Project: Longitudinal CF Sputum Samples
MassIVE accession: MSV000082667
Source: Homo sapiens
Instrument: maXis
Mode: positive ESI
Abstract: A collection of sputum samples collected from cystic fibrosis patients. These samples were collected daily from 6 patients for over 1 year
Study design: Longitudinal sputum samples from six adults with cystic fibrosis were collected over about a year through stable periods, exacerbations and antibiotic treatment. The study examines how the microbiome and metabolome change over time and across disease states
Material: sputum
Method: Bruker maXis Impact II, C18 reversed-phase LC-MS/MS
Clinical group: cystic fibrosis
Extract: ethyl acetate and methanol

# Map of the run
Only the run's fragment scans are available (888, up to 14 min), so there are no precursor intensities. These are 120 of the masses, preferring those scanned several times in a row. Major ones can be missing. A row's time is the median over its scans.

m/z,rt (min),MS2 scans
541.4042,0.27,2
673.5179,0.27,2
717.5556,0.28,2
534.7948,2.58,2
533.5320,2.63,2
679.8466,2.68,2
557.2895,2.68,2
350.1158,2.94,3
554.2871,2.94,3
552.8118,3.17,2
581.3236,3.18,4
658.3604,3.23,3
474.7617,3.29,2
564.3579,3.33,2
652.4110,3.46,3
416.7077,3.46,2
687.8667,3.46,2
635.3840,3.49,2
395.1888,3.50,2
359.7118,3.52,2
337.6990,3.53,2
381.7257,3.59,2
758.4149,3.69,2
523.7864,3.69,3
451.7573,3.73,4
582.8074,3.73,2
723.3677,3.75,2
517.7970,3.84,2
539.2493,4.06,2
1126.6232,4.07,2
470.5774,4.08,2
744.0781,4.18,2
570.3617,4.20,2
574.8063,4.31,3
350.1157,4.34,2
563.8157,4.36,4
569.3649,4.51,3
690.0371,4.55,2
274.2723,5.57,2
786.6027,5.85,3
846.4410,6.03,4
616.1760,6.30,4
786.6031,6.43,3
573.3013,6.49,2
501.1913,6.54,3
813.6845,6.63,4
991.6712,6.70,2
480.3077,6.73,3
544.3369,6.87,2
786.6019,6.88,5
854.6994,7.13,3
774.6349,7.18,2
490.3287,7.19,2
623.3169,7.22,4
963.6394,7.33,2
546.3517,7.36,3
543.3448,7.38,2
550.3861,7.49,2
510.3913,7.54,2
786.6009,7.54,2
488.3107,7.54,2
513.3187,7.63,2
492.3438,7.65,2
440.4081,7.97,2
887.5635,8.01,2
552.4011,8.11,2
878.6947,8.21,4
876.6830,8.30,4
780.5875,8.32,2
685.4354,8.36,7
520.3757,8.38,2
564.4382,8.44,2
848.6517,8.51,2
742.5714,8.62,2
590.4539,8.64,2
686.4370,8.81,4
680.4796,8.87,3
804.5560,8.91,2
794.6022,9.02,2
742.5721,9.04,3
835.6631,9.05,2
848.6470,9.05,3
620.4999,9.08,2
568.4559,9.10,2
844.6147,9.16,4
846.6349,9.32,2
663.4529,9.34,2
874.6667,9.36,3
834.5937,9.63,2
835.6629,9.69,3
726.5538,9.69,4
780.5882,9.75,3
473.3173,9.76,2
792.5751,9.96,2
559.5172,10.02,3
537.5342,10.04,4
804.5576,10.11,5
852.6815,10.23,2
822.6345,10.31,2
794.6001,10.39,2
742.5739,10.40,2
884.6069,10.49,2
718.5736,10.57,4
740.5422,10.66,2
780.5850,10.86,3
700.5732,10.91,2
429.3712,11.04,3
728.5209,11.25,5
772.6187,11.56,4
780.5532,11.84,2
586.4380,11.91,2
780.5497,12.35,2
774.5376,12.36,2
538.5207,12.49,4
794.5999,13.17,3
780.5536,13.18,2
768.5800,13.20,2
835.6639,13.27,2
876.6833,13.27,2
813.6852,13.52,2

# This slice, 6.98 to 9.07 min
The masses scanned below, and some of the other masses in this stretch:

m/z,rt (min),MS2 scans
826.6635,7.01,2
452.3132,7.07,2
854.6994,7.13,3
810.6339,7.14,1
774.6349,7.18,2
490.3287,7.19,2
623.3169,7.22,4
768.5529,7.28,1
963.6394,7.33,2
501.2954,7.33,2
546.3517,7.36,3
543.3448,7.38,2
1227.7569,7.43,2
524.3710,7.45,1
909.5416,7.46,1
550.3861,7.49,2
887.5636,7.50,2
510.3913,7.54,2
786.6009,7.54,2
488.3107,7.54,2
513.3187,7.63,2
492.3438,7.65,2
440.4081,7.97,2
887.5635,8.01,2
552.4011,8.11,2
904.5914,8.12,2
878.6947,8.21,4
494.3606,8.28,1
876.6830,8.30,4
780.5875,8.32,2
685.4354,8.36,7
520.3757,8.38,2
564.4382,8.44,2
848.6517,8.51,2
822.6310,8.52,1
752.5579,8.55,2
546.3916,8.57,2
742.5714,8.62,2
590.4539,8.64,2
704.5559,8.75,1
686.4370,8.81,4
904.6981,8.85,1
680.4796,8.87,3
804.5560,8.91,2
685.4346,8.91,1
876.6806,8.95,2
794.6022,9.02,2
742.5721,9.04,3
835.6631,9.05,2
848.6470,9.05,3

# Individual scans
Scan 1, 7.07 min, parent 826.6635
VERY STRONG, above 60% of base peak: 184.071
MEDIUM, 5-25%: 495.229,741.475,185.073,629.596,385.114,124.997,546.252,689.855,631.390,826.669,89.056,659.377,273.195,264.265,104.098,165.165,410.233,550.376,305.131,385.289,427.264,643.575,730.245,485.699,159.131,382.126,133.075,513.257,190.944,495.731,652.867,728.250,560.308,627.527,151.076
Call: Assigned product ions: 165.165 C12H21+, 151.076 C9H11O2+. Level 3: PC O-40:3 | C48H92NO7P | [M+H]+.

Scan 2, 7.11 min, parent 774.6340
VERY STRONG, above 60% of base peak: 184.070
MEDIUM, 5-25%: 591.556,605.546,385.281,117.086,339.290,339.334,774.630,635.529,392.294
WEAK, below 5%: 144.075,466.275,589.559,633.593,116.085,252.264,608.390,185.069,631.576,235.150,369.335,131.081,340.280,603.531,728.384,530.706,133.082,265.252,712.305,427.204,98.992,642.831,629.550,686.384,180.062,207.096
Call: Best ion formula, uncertain: C44H89NO7P+.

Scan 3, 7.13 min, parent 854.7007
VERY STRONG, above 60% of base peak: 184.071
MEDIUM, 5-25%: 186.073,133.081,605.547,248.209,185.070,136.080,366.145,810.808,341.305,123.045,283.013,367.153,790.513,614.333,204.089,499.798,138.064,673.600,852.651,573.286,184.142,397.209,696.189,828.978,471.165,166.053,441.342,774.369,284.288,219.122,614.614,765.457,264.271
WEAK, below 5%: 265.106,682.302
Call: Level 3: PC O-42:3 | C50H96NO7P | [M+H]+.

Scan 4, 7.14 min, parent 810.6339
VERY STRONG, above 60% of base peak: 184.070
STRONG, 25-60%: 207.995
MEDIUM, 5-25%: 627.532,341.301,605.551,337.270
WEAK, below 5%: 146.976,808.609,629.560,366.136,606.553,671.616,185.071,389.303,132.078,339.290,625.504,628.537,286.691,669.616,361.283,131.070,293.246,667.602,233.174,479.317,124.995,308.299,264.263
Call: Ion formula C47H89NO7P+; adduct and structure open. This scan alone may not settle the call.

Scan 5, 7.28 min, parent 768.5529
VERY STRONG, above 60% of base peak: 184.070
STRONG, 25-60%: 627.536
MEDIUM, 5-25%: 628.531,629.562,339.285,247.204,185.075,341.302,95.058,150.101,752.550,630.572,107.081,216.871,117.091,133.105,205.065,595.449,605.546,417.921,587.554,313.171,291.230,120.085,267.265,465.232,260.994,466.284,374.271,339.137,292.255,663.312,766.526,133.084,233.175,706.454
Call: Precursor loses C2H8NO4P to 627.536. Fragment formulas: 628.531 C40H70NO4+, 627.536 C41H71O4+, 247.204 C17H27O+. Ion formula C43H79NO8P+; adduct and structure open.

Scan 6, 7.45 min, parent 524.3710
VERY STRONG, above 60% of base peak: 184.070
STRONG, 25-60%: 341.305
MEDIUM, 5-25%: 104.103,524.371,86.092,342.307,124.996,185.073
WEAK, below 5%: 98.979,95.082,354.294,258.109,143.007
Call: Ion formula C26H55NO7P+; adduct and structure open. This scan alone may not settle the call.

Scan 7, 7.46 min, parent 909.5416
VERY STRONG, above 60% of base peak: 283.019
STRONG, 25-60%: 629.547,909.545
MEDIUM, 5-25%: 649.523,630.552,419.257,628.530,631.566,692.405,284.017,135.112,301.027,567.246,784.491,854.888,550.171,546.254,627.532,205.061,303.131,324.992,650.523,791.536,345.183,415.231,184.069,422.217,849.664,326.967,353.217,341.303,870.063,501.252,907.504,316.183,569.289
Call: C47H83NaO13P+; most likely C47H83O13P as [M+Na]+. No structure assigned. (p = 0.75)

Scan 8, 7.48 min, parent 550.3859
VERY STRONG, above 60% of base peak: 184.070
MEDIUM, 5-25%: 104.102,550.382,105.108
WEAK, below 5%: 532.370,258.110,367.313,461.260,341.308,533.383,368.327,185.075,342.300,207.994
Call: Ion formula C28H57NO7P+; adduct and structure open. This scan alone may not settle the call.

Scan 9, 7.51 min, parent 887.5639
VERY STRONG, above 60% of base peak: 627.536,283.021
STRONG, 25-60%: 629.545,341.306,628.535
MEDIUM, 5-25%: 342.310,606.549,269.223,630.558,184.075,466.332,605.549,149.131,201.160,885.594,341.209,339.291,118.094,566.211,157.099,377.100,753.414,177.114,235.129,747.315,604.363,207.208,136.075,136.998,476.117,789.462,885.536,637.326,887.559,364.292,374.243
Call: Comes out with scan 7, and the two masses fit one molecule, C47H83O13P, as [M+Na]+ there and [M+H]+ here. Probably PI 38:4, C47H83O13P, as [M+H]+. This scan alone may not settle the call. (p = 0.73)

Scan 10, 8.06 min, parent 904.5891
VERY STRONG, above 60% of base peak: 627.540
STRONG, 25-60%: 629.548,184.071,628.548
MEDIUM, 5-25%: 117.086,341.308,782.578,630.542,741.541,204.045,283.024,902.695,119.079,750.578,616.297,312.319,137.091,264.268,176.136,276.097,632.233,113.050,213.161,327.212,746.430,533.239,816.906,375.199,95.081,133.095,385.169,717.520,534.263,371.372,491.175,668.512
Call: Best ion formula, uncertain: C47H87NO13P+. (p = 0.71)

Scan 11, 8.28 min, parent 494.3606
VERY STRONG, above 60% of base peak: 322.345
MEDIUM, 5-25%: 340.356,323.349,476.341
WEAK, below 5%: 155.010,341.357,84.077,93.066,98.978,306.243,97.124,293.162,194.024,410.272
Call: A weak lead: LPE O-20:1, C25H52NO6P, [M+H]+. This scan alone may not settle the call. (p = 0.68)

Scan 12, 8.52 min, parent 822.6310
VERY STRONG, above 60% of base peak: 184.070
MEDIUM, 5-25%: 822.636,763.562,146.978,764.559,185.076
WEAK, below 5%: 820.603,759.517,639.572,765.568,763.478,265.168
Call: Precursor loses C3H9N to 763.562. Best ion formula, uncertain: C48H89NO7P+. This scan alone may not settle the call.

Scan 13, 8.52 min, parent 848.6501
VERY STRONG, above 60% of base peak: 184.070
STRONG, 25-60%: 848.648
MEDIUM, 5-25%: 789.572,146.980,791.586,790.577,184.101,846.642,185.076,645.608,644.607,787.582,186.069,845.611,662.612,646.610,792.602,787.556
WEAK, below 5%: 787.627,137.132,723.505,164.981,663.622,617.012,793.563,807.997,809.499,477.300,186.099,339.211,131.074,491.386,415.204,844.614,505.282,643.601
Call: Precursor loses C3H9N to 789.572. Best ion formula, uncertain: C50H91NO7P+.

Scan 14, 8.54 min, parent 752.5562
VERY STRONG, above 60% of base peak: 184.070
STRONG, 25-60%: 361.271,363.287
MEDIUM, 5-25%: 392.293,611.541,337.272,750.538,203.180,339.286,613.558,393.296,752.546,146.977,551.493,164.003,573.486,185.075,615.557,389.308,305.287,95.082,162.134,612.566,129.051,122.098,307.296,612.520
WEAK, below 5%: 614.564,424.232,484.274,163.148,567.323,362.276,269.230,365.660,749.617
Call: Precursor loses C2H8NO4P to 611.541. Ion formula C43H79NO7P+; adduct and structure open. (p = 0.98) Likely class: Glycerophospholipids.

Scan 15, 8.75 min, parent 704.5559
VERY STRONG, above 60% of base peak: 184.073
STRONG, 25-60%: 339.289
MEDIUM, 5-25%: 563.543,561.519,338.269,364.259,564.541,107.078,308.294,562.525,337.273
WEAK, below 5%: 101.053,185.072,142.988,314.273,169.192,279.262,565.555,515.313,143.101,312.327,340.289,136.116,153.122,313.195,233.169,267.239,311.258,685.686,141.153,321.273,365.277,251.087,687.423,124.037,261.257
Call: Best ion formula, uncertain: C39H79NO7P+. (p = 0.87) Likely class: Glycerophospholipids.

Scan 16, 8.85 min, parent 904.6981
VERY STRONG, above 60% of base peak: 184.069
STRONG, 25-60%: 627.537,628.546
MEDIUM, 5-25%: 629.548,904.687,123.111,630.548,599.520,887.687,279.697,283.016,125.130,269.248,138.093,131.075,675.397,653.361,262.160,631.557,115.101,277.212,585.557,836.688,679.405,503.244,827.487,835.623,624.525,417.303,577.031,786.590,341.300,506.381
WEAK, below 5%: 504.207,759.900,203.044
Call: Best ion formula, uncertain: C50H99NO10P+.

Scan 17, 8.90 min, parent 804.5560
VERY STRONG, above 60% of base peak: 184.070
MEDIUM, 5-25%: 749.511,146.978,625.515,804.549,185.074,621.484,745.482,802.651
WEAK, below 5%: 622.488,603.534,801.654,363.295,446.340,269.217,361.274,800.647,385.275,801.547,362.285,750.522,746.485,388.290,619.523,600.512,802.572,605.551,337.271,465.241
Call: Best ion formula, uncertain: C46H79NO8P+. This scan alone may not settle the call.

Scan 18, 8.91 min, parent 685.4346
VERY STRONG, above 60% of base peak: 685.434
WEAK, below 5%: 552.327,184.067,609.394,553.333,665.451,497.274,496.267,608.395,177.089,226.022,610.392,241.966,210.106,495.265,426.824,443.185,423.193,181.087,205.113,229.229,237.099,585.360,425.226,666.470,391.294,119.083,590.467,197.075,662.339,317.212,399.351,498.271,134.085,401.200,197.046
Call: Best ion formula, uncertain: C42H63NaO4P+. This ion alone may not settle the call.

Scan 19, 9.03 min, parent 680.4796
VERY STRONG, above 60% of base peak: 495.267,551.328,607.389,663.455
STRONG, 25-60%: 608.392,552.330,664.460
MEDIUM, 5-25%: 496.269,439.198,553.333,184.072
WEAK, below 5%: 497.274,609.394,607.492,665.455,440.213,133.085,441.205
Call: Precursor loses NH3 to 663.455. [M+NH4]+ of C42H63O4P; probably Tris(2,4-di-tert-butylphenyl)phosphate, CC(C)(C)c1ccc(OP(=O)(Oc2ccc(C(C)(C)C)cc2C(C)(C)C)Oc2ccc(C(C)(C)C)cc2C(C)(C)C)c(C(C)(C)C)c1 or a near isomer. (p = 0.86). Likely class: Organic phosphoric acids and derivatives.
Ranked candidates for C42H63O4P [M+NH4]+:
  Tris(2,4-di-tert-butylphenyl)phosphate, CC(C)(C)c1ccc(OP(=O)(Oc2ccc(C(C)(C)C)cc2C(C)(C)C)Oc2ccc(C(C)(C)C)cc2C(C)(C)C)c(C(C)(C)C)c1: 40%
  something else: 60%

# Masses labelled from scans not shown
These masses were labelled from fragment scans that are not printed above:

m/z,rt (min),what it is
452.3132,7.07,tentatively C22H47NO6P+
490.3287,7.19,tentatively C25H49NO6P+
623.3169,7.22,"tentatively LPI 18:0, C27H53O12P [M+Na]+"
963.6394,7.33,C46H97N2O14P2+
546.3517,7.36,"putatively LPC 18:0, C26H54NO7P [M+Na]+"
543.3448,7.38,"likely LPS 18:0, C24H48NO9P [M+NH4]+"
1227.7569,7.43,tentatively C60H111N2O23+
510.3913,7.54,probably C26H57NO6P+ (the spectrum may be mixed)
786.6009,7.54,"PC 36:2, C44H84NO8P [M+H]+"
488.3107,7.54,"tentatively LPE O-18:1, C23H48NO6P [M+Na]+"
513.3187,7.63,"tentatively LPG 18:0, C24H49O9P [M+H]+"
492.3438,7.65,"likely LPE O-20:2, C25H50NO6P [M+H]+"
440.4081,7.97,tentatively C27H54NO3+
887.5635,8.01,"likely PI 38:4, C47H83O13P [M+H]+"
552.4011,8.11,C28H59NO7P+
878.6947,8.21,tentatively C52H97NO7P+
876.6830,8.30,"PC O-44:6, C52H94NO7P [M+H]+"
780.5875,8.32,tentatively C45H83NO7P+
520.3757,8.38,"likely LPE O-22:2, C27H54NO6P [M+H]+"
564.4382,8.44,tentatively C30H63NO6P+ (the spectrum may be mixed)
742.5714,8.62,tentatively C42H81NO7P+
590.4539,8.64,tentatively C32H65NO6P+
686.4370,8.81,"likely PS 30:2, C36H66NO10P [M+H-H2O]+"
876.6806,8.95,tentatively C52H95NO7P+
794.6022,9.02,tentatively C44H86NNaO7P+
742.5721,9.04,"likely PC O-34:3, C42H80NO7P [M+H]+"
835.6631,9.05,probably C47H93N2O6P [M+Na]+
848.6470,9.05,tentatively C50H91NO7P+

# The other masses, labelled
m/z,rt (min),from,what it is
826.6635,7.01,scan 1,"PC O-40:3, C48H92NO7P [M+H]+"
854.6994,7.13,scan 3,"PC O-42:3, C50H96NO7P [M+H]+"
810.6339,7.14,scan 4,probably C47H89NO7P+
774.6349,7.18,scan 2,tentatively C44H89NO7P+
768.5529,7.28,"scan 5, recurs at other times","probably C43H79NO8P+ (perhaps background, or a peak's tail)"
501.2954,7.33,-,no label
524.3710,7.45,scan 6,probably C26H55NO7P+
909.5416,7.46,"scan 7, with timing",probably [M+Na]+ of the molecule that gives 887.5636 (likely PI 38:4)
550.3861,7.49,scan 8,probably C28H57NO7P+
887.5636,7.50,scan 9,"likely PI 38:4, C47H83O13P [M+H]+"
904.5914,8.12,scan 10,tentatively C47H87NO13P+
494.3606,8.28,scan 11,"tentatively LPE O-20:1, C25H52NO6P [M+H]+"
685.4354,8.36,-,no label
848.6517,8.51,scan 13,tentatively C50H91NO7P+
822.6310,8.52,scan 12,tentatively C48H89NO7P+
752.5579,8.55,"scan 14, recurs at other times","C43H79NO7P+ (perhaps background, or a peak's tail)"
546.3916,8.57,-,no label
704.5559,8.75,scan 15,tentatively C39H79NO7P+
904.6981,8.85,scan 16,tentatively C50H99NO10P+
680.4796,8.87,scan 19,"likely Tris(2,4-di-tert-butylphenyl)phosphate or an isomer, C42H63O4P [M+NH4]+, usually a lab contaminant"
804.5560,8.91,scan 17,tentatively C46H79NO8P+
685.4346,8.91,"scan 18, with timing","probably [M+Na]+ of the molecule that gives 680.4796 (likely Tris(2,4-di-tert-butylphenyl)phosphate or an isomer), usually a lab contaminant"

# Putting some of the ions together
- At 7.50 min, 2 masses probably come from one molecule, likely PI 38:4 (C47H83O13P): 887.5636 [M+H]+ and 909.5416 [M+Na]+.
- At 8.87 min, 2 masses probably come from one molecule, likely Tris(2,4-di-tert-butylphenyl)phosphate or an isomer (C42H63O4P), usually a lab contaminant: 680.4796 [M+NH4]+ and 685.4346 [M+Na]+.